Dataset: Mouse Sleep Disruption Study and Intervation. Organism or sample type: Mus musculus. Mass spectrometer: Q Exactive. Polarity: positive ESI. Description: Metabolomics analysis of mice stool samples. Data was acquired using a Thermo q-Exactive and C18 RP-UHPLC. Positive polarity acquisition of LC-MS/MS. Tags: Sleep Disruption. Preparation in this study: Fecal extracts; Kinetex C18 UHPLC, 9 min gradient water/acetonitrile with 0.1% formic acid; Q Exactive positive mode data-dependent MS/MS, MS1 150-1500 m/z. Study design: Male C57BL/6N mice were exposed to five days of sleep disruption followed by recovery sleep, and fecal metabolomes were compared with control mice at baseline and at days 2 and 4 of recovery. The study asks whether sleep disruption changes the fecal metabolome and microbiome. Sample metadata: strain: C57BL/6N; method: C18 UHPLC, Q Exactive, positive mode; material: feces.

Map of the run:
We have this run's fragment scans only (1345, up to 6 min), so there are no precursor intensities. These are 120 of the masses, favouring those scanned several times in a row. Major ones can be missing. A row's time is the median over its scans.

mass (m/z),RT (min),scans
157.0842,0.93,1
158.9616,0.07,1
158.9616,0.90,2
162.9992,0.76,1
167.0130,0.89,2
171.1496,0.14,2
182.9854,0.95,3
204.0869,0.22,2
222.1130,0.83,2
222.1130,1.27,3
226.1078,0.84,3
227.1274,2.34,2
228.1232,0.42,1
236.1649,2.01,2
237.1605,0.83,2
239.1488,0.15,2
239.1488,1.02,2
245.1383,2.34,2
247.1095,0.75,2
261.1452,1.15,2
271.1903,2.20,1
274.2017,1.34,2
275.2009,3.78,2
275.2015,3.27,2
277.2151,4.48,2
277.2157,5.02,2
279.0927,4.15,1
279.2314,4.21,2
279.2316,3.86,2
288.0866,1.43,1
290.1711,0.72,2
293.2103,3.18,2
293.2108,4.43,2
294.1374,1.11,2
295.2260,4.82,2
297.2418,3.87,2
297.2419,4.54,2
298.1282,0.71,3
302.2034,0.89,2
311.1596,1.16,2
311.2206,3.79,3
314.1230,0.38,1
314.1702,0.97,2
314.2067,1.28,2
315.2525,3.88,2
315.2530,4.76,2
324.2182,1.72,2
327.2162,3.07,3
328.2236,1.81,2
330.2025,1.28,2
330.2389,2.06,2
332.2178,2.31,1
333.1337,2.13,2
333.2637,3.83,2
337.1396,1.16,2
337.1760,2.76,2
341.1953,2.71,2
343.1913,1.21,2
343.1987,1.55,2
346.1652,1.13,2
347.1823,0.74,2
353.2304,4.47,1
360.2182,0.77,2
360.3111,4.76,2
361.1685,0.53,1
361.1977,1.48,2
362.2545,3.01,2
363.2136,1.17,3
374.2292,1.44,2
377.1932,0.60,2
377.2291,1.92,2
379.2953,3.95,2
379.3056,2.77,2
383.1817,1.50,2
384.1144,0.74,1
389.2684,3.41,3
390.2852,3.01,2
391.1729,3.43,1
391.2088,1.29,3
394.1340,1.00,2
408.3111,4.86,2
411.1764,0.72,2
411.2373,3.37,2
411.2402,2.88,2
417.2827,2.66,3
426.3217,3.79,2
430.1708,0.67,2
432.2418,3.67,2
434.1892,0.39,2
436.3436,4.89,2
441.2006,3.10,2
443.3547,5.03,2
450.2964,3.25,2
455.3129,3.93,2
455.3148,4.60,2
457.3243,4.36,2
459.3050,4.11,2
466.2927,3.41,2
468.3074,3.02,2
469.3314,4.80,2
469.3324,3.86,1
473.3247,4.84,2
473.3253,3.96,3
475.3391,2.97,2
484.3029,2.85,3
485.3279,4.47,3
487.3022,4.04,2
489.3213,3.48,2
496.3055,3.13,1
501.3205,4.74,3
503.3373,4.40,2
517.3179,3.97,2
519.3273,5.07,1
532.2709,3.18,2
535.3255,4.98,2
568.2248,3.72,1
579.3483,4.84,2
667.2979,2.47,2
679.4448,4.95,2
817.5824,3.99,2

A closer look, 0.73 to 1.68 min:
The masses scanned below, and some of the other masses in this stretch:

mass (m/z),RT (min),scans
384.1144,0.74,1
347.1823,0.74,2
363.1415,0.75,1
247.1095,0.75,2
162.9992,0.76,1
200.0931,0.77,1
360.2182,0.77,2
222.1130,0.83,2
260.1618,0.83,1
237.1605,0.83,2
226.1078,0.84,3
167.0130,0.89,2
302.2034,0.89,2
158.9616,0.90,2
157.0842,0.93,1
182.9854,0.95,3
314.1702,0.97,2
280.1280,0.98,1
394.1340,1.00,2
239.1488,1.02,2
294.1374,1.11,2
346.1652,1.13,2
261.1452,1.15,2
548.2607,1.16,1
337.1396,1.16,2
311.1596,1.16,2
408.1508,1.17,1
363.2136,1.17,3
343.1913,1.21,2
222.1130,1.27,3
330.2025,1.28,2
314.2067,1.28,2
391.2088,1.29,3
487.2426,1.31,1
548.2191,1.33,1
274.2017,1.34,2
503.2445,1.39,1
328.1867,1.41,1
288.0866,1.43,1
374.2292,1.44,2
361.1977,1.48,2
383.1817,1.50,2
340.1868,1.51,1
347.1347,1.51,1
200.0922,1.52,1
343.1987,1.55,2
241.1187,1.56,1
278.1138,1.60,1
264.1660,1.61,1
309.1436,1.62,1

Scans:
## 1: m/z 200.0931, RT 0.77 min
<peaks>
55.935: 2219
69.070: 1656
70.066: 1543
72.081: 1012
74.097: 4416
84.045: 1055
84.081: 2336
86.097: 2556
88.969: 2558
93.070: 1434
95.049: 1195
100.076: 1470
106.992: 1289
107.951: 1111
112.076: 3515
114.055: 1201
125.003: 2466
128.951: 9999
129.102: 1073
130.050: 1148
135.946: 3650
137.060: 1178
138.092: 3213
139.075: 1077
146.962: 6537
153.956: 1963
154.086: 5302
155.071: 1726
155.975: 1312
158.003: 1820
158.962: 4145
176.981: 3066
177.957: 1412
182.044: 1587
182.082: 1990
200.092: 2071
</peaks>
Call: Ion formula probably C9H14NO4+. A better scan would help confirm this.

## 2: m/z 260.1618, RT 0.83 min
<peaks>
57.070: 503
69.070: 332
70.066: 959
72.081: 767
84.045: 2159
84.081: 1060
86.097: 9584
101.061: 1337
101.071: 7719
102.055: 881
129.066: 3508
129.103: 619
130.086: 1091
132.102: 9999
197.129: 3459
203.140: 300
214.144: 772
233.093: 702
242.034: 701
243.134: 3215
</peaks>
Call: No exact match. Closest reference: gamma-Glutamylleucine, CC(C)CC(NC(=O)CCC(N)C(=O)O)C(=O)O ([M+H]+ 261.1445), shifted by -0.9840 (+HN -O). Formula C11H21N3O4, [M+H]+. The formula is firmer than the structure.
Assigned peaks:
  243.134 C11H19N2O4+
  197.129 C10H17N2O2+
  132.102 C6H14NO2+
  129.066 C5H9N2O2+
  102.055 C4H8NO2+
  101.071 C4H9N2O+
  86.097 C5H12N+
  84.045 C4H6NO+

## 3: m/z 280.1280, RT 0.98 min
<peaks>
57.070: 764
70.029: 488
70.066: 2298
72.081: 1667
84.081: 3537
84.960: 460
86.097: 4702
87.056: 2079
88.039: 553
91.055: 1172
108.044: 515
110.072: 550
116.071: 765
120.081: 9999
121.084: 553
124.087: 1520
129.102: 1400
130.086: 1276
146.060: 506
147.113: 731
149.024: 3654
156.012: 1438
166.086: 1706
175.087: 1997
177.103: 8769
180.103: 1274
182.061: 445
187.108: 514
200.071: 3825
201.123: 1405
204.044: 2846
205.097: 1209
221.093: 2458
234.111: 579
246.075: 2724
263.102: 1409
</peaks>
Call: Likely asparaginyl-phenylalanine, NC(=O)CC(N)C(=O)NC(Cc1ccccc1)C(=O)O or a close isomer (C13H17N3O4, [M+H]+). Likely class: Carboxylic acids and derivatives.
Assigned peaks:
  263.102 C13H15N2O4+
  221.093 C11H13N2O3+
  205.097 C11H13N2O2+
  200.071 C12H10NO2+
  187.108 C8H15N2O3+
  182.061 C12H8NO+
  180.103 C10H14NO2+
  177.103 C10H13N2O+
  175.087 C10H11N2O+
  166.086 C9H12NO2+
  149.024 C8H5O3+
  146.060 C9H8NO+
  130.086 C6H12NO2+
  129.102 C6H13N2O+
  124.087 C6H10N3+
  120.081 C8H10N+
  116.071 C5H10NO2+
  110.072 C5H8N3+
  108.044 C6H6NO+
  91.055 C7H7+
  88.039 C3H6NO2+
  87.056 C3H7N2O+
  86.097 C5H12N+
  84.081 C5H10N+
  72.081 C4H10N+
  70.066 C4H8N+
  70.029 C3H4NO+
  57.070 C4H9+

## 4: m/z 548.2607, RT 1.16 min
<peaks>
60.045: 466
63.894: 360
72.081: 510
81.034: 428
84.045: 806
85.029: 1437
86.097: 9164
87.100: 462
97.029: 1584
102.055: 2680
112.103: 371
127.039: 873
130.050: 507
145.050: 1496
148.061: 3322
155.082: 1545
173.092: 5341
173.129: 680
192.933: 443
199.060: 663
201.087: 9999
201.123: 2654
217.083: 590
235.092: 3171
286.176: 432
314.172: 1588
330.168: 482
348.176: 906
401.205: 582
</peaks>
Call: Ion C22H38N5O11+, likely [M+H]+ of C22H37N5O11; structure open. Likely class: Polypeptides.
Assigned peaks:
  348.176 C14H26N3O7+
  314.172 C14H24N3O5+
  286.176 C13H24N3O4+
  235.092 C8H15N2O6+
  201.123 C9H17N2O3+
  201.087 C8H13N2O4+
  199.060 C9H11O5+
  173.129 C8H17N2O2+
  173.092 C7H13N2O3+
  155.082 C7H11N2O2+
  148.061 C5H10NO4+
  130.050 C5H8NO3+
  127.039 C6H7O3+
  102.055 C4H8NO2+
  97.029 C5H5O2+
  86.097 C5H12N+
  85.029 C4H5O2+
  84.045 C4H6NO+
  81.034 C5H5O+
  72.081 C4H10N+
  60.045 C2H6NO+

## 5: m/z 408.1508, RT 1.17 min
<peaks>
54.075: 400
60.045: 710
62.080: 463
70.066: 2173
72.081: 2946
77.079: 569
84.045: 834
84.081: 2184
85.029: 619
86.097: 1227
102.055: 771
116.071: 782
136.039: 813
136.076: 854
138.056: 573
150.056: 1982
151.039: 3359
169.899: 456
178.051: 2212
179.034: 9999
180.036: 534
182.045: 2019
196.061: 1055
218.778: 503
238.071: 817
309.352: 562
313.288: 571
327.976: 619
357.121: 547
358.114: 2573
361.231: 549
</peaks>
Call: The ion is C16H26NO11+. Likely class: Organooxygen compounds.
Assigned peaks:
  358.114 C15H20NO9+
  196.061 C9H10NO4+
  182.045 C8H8NO4+
  179.034 C9H7O4+
  178.051 C9H8NO3+
  151.039 C8H7O3+
  150.056 C8H8NO2+
  138.056 C7H8NO2+
  136.076 C8H10NO+
  136.039 C7H6NO2+
  116.071 C5H10NO2+
  102.055 C4H8NO2+
  86.097 C5H12N+
  85.029 C4H5O2+
  84.081 C5H10N+
  84.045 C4H6NO+
  72.081 C4H10N+
  70.066 C4H8N+
  60.045 C2H6NO+

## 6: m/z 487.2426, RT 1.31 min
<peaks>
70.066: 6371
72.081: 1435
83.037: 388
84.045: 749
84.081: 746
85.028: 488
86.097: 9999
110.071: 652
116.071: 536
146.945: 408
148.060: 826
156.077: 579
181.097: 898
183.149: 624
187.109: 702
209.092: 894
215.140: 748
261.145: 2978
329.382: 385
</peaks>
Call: Ion C21H35N4O9+, likely [M+H]+ of C21H34N4O9; structure open.
Assigned peaks:
  261.145 C11H21N2O5+
  215.140 C10H19N2O3+
  209.092 C10H13N2O3+
  187.109 C8H15N2O3+
  183.149 C10H19N2O+
  181.097 C9H13N2O2+
  156.077 C6H10N3O2+
  148.060 C5H10NO4+
  116.071 C5H10NO2+
  110.071 C5H8N3+
  86.097 C5H12N+
  85.028 C4H5O2+
  84.081 C5H10N+
  84.045 C4H6NO+
  72.081 C4H10N+
  70.066 C4H8N+
Ranked candidates for C21H34N4O9 [M+H]+:
  0.07 CC(C)CC(NC(=O)C1CCCN1C(=O)C(N)CCC(=O)O)C(=O)NC(CCC(=O)O)C(=O)O (in silico)
  0.03 CCC(C)C(NC(=O)C1CCCN1C(=O)C(N)CCC(=O)O)C(=O)NC(CCC(=O)O)C(=O)O (in silico)
  0.90 none of these

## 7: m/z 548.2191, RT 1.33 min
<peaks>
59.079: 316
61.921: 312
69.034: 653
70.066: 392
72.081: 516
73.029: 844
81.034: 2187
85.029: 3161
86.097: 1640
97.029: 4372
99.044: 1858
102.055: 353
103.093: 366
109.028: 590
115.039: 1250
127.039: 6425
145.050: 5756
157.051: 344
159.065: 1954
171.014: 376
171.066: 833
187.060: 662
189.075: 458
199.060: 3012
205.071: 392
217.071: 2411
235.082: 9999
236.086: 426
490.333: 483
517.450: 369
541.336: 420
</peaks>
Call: Ion formula probably C20H38NO16+. Likely class: Organooxygen compounds.
Assigned peaks:
  235.082 C9H15O7+
  217.071 C9H13O6+
  199.060 C9H11O5+
  189.075 C8H13O5+
  187.060 C8H11O5+
  171.066 C8H11O4+
  159.065 C7H11O4+
  145.050 C6H9O4+
  127.039 C6H7O3+
  115.039 C5H7O3+
  109.028 C6H5O2+
  99.044 C5H7O2+
  97.029 C5H5O2+
  86.097 C5H12N+
  85.029 C4H5O2+
  81.034 C5H5O+
  73.029 C3H5O2+
  72.081 C4H10N+
  69.034 C4H5O+
Ranked candidates for C20H37NO16 [M+H]+:
  0.14 NCCOC1OC(COC2OC(CO)C(O)C(O)C2O)C(O)C(OC2OC(CO)C(O)C(O)C2O)C1O
  0.10 beta-Glcp-(1->4)-Glcp-(1->4)-GalpOCH2CH2NH2, NCCOC1OC(CO)C(OC2OC(CO)C(OC3OC(CO)C(O)C(O)C3O)C(O)C2O)C(O)C1O
  0.07 beta-Manp-(1->2)-Manp-(1->2)-Manp-O[CH2]2NH2, NCCOC1OC(CO)C(O)C(O)C1OC1OC(CO)C(O)C(O)C1OC1OC(CO)C(O)C(O)C1O
  0.04 NCCOC1OC(CO)C(OC2OC(CO)C(O)C(OC3OC(CO)C(O)C(O)C3O)C2O)C(O)C1O
  0.65 none of these

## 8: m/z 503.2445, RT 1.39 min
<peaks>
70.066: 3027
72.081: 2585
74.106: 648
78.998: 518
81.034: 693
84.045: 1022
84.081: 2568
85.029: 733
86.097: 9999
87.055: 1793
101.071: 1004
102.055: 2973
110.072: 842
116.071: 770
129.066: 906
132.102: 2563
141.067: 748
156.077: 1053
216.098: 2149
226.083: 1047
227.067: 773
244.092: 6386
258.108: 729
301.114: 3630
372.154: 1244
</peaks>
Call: Ion C20H35N6O9+, likely [M+H]+ of C20H34N6O9; structure open.
Assigned peaks:
  301.114 C11H17N4O6+
  258.108 C10H16N3O5+
  244.092 C9H14N3O5+
  226.083 C9H12N3O4+
  216.098 C8H14N3O4+
  156.077 C6H10N3O2+
  141.067 C6H9N2O2+
  132.102 C6H14NO2+
  129.066 C5H9N2O2+
  116.071 C5H10NO2+
  110.072 C5H8N3+
  102.055 C4H8NO2+
  101.071 C4H9N2O+
  87.055 C3H7N2O+
  86.097 C5H12N+
  85.029 C4H5O2+
  84.081 C5H10N+
  84.045 C4H6NO+
  81.034 C5H5O+
  72.081 C4H10N+
  70.066 C4H8N+

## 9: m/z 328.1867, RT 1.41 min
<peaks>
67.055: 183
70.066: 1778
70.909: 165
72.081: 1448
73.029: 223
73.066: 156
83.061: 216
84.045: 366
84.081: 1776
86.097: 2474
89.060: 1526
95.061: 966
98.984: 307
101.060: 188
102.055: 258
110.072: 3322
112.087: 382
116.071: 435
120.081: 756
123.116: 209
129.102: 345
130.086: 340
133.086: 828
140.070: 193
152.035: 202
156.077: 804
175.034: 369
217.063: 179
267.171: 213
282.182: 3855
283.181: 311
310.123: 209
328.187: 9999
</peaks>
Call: Ion C15H26N3O5+, likely [M+H]+ of C15H25N3O5; structure open. Likely class: Carboxylic acids and derivatives.
Assigned peaks:
  328.187 precursor
  282.182 C14H24N3O3+
  267.171 C14H23N2O3+
  156.077 C6H10N3O2+
  152.035 C7H6NO3+
  140.070 C7H10NO2+
  133.086 C6H13O3+
  130.086 C6H12NO2+
  129.102 C6H13N2O+
  120.081 C8H10N+
  116.071 C5H10NO2+
  112.087 C5H10N3+
  110.072 C5H8N3+
  102.055 C4H8NO2+
  101.060 C5H9O2+
  95.061 C5H7N2+
  89.060 C4H9O2+
  86.097 C5H12N+
  84.081 C5H10N+
  84.045 C4H6NO+
  83.061 C4H7N2+
  73.066 C4H9O+
  73.029 C3H5O2+
  72.081 C4H10N+
  70.066 C4H8N+
  67.055 C5H7+
Ranked candidates for C15H25N3O5 [M+H]+:
  0.11 O=C(CCCCCCC(O)CO)NC(Cc1cnc[nH]1)C(=O)O (in silico)
  0.89 none of these

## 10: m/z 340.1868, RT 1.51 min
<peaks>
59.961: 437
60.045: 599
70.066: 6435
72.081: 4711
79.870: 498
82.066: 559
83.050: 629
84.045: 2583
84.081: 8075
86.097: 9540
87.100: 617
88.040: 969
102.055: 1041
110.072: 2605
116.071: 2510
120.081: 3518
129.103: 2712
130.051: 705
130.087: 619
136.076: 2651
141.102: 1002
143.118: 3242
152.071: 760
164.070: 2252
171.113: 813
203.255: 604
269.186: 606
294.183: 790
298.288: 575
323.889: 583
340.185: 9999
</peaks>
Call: The ion is C16H26N3O5+. Another ion of the same compound would help confirm this.
Assigned peaks:
  340.185 precursor
  294.183 C15H24N3O3+
  269.186 C14H25N2O3+
  171.113 C8H15N2O2+
  164.070 C9H10NO2+
  152.071 C8H10NO2+
  143.118 C7H15N2O+
  141.102 C7H13N2O+
  136.076 C8H10NO+
  130.087 C6H12NO2+
  130.051 C5H8NO3+
  129.103 C6H13N2O+
  120.081 C8H10N+
  116.071 C5H10NO2+
  110.072 C5H8N3+
  102.055 C4H8NO2+
  88.040 C3H6NO2+
  86.097 C5H12N+
  84.081 C5H10N+
  84.045 C4H6NO+
  83.050 C5H7O+
  82.066 C5H8N+
  72.081 C4H10N+
  70.066 C4H8N+
  60.045 C2H6NO+

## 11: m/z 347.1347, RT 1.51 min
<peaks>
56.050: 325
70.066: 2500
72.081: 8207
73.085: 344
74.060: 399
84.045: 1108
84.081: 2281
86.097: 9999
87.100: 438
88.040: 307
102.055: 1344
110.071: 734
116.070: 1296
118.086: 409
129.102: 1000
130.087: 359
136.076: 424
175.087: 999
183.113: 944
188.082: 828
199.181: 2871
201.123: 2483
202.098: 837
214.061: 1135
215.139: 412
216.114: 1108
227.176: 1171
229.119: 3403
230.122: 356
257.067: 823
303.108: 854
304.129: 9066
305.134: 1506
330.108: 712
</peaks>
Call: Formula candidates: C16H19N4O5+ 0.52. If right, neutral C16H18N4O5, [M+H]+. Assuming C16H19N4O5+: fragment formulas: 330.108 C16H16N3O5+, 304.129 C15H18N3O4+, 303.108 C14H15N4O4+, 257.067 C12H9N4O3+, 216.114 C12H14N3O+, 214.061 C11H8N3O2+, 202.098 C11H12N3O+, 188.082 C10H10N3O+, 183.113 C9H15N2O2+, 175.087 C10H11N2O+, 136.076 C8H10NO+, 129.102 C6H13N2O+, 118.086 C5H12NO2+, 116.070 C5H10NO2+, 110.071 C5H8N3+, 102.055 C4H8NO2+, 86.097 C5H12N+, 84.081 C5H10N+, 84.045 C4H6NO+, 72.081 C4H10N+, 70.066 C4H8N+. Precursor loses HNCO to 304.129.

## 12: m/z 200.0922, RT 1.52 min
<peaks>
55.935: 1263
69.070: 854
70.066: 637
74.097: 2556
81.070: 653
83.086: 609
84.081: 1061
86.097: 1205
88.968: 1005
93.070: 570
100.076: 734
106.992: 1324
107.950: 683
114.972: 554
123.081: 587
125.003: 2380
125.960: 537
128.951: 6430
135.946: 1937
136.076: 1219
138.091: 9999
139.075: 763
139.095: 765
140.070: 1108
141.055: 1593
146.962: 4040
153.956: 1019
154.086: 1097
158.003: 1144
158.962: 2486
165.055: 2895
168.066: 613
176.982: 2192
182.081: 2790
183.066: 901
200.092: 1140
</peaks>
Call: Ion formula probably C9H14NO4+. The call may need more than this one scan.

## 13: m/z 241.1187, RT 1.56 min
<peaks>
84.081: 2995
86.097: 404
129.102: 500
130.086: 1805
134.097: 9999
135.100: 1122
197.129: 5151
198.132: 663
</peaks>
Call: Ion C11H17N2O4+, likely [M+H]+ of C11H16N2O4; structure open. Likely class: Carboxylic acids and derivatives.
Assigned peaks:
  197.129 C10H17N2O2+
  134.097 C9H12N+
  130.086 C6H12NO2+
  129.102 C6H13N2O+
  86.097 C5H12N+
  84.081 C5H10N+
Ranked candidates for C11H16N2O4 [M+H]+:
  0.12 NC(CCCCn1cccc1C(=O)O)C(=O)O (in silico)
  0.88 none of these

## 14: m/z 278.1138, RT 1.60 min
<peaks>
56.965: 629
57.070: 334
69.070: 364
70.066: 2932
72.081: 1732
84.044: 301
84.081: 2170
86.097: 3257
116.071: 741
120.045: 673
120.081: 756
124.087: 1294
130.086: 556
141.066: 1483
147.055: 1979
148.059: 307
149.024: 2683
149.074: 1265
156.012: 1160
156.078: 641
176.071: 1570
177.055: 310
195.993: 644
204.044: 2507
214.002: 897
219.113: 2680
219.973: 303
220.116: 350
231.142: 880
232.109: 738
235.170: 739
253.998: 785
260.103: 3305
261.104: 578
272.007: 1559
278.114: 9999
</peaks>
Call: Ion C13H16N3O4+, likely [M+H]+ of C13H15N3O4; structure open.
Assigned peaks:
  278.114 precursor
  260.103 C13H14N3O3+
  232.109 C12H14N3O2+
  219.113 C12H15N2O2+
  177.055 C10H9O3+
  176.071 C10H10NO2+
  156.078 C6H10N3O2+
  149.024 C8H5O3+
  147.055 C8H7N2O+
  141.066 C6H9N2O2+
  130.086 C6H12NO2+
  124.087 C6H10N3+
  120.081 C8H10N+
  120.045 C7H6NO+
  116.071 C5H10NO2+
  86.097 C5H12N+
  84.081 C5H10N+
  84.044 C4H6NO+
  72.081 C4H10N+
  70.066 C4H8N+
  69.070 C5H9+
  57.070 C4H9+
Ranked candidates for C13H15N3O4 [M+H]+:
  0.39 3-hydroxy-5-nitro-3-piperidin-1-yl-1H-indol-2-one, O=C1Nc2ccc([N+](=O)[O-])cc2C1(O)N1CCCCC1
  0.61 none of these

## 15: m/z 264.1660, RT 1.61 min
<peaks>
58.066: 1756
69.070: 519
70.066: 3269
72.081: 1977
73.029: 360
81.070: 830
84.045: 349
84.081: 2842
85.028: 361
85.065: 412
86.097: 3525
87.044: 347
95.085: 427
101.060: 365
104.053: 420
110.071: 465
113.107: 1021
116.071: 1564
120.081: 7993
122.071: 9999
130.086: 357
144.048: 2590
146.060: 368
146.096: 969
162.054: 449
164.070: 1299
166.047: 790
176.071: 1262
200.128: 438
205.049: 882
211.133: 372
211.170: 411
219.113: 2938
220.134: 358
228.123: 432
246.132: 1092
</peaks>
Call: Small ions: 58.066 C3H8N+.

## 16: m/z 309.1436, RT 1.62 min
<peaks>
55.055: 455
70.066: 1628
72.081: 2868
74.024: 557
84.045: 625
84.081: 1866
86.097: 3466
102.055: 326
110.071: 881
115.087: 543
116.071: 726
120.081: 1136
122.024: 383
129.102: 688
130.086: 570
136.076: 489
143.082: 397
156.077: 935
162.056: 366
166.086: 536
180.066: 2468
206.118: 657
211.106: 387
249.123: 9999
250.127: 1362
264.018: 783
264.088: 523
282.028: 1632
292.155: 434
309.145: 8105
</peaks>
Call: Ion formula probably C15H21N2O5+. The call may need more than this one scan.
Assigned peaks:
  309.145 precursor
  264.088 C13H14NO5+
  249.123 C13H17N2O3+
  206.118 C12H16NO2+
  180.066 C9H10NO3+
  166.086 C9H12NO2+
  136.076 C8H10NO+
  130.086 C6H12NO2+
  129.102 C6H13N2O+
  120.081 C8H10N+
  116.071 C5H10NO2+
  115.087 C5H11N2O+
  86.097 C5H12N+
  84.081 C5H10N+
  84.045 C4H6NO+
  74.024 C2H4NO2+
  72.081 C4H10N+
  70.066 C4H8N+
  55.055 C4H7+

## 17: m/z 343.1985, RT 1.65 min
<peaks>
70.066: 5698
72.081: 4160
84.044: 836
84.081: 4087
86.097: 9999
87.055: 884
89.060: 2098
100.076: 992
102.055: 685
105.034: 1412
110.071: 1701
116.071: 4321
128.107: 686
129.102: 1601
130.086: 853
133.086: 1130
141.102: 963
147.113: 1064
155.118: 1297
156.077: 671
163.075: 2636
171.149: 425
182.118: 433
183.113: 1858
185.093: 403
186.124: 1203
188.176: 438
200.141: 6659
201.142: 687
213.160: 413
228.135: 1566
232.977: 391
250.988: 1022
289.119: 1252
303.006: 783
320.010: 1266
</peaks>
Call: Ion C15H27N4O5+, likely [M+H]+ of C15H26N4O5; structure open. Likely class: Carboxylic acids and derivatives.
Assigned peaks:
  228.135 C10H18N3O3+
  213.160 C11H21N2O2+
  188.176 C9H22N3O+
  186.124 C8H16N3O2+
  185.093 C8H13N2O3+
  183.113 C9H15N2O2+
  182.118 C10H16NO2+
  171.149 C9H19N2O+
  163.075 C10H11O2+
  156.077 C6H10N3O2+
  155.118 C8H15N2O+
  147.113 C6H15N2O2+
  141.102 C7H13N2O+
  133.086 C6H13O3+
  130.086 C6H12NO2+
  129.102 C6H13N2O+
  128.107 C7H14NO+
  116.071 C5H10NO2+
  110.071 C5H8N3+
  105.034 C7H5O+
  102.055 C4H8NO2+
  100.076 C5H10NO+
  89.060 C4H9O2+
  87.055 C3H7N2O+
  86.097 C5H12N+
  84.081 C5H10N+
  84.044 C4H6NO+
  72.081 C4H10N+
  70.066 C4H8N+
Ranked candidates for C15H26N4O5 [M+H]+:
  0.14 Asn-Ile-Pro, CCC(C)C(NC(=O)C(N)CC(N)=O)C(=O)N1CCCC1C(=O)O
  0.03 Asn-Leu-Pro, CC(C)CC(NC(=O)C(N)CC(N)=O)C(=O)N1CCCC1C(=O)O
  0.83 none of these

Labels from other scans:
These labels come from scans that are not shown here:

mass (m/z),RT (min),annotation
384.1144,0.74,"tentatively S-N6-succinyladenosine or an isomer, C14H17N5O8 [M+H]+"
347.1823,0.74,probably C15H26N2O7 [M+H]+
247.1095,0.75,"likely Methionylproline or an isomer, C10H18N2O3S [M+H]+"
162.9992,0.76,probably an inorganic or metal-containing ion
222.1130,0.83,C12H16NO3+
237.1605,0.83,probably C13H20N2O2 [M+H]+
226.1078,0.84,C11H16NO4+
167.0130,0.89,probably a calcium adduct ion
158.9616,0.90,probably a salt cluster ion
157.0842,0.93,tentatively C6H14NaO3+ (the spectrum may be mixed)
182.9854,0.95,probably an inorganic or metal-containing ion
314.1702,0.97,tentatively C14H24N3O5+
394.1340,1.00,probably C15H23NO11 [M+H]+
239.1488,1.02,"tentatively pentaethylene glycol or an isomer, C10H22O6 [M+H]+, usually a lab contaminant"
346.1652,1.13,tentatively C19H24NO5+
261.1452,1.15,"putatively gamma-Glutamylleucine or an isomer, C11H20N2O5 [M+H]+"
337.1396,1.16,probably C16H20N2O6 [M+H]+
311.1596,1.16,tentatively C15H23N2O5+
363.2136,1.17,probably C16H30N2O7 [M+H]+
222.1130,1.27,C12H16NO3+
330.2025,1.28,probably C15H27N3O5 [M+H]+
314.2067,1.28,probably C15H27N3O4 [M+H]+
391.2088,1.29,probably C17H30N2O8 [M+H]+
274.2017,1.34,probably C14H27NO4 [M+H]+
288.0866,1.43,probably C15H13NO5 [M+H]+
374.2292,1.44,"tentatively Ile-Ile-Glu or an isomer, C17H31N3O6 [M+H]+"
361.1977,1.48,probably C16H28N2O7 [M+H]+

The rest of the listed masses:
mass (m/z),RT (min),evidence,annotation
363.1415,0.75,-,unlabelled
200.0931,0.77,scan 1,tentatively C9H14NO4+
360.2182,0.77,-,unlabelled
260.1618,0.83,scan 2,probably C11H21N3O4 [M+H]+
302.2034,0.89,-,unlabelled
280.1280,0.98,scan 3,"likely asparaginyl-phenylalanine or an isomer, C13H17N3O4 [M+H]+"
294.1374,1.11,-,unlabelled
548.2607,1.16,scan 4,probably C22H37N5O11 [M+H]+
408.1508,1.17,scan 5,C16H26NO11+
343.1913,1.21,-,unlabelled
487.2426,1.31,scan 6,probably C21H34N4O9 [M+H]+
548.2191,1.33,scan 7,tentatively C20H38NO16+
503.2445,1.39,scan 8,probably C20H34N6O9 [M+H]+
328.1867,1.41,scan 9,probably C15H25N3O5 [M+H]+
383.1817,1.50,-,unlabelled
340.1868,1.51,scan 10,probably C16H26N3O5+
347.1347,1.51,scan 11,unlabelled
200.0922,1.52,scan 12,tentatively C9H14NO4+
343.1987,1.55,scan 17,probably C15H26N4O5 [M+H]+
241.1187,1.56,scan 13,probably C11H16N2O4 [M+H]+
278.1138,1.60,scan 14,probably C13H15N3O4 [M+H]+
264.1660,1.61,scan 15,unlabelled
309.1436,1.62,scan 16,tentatively C15H21N2O5+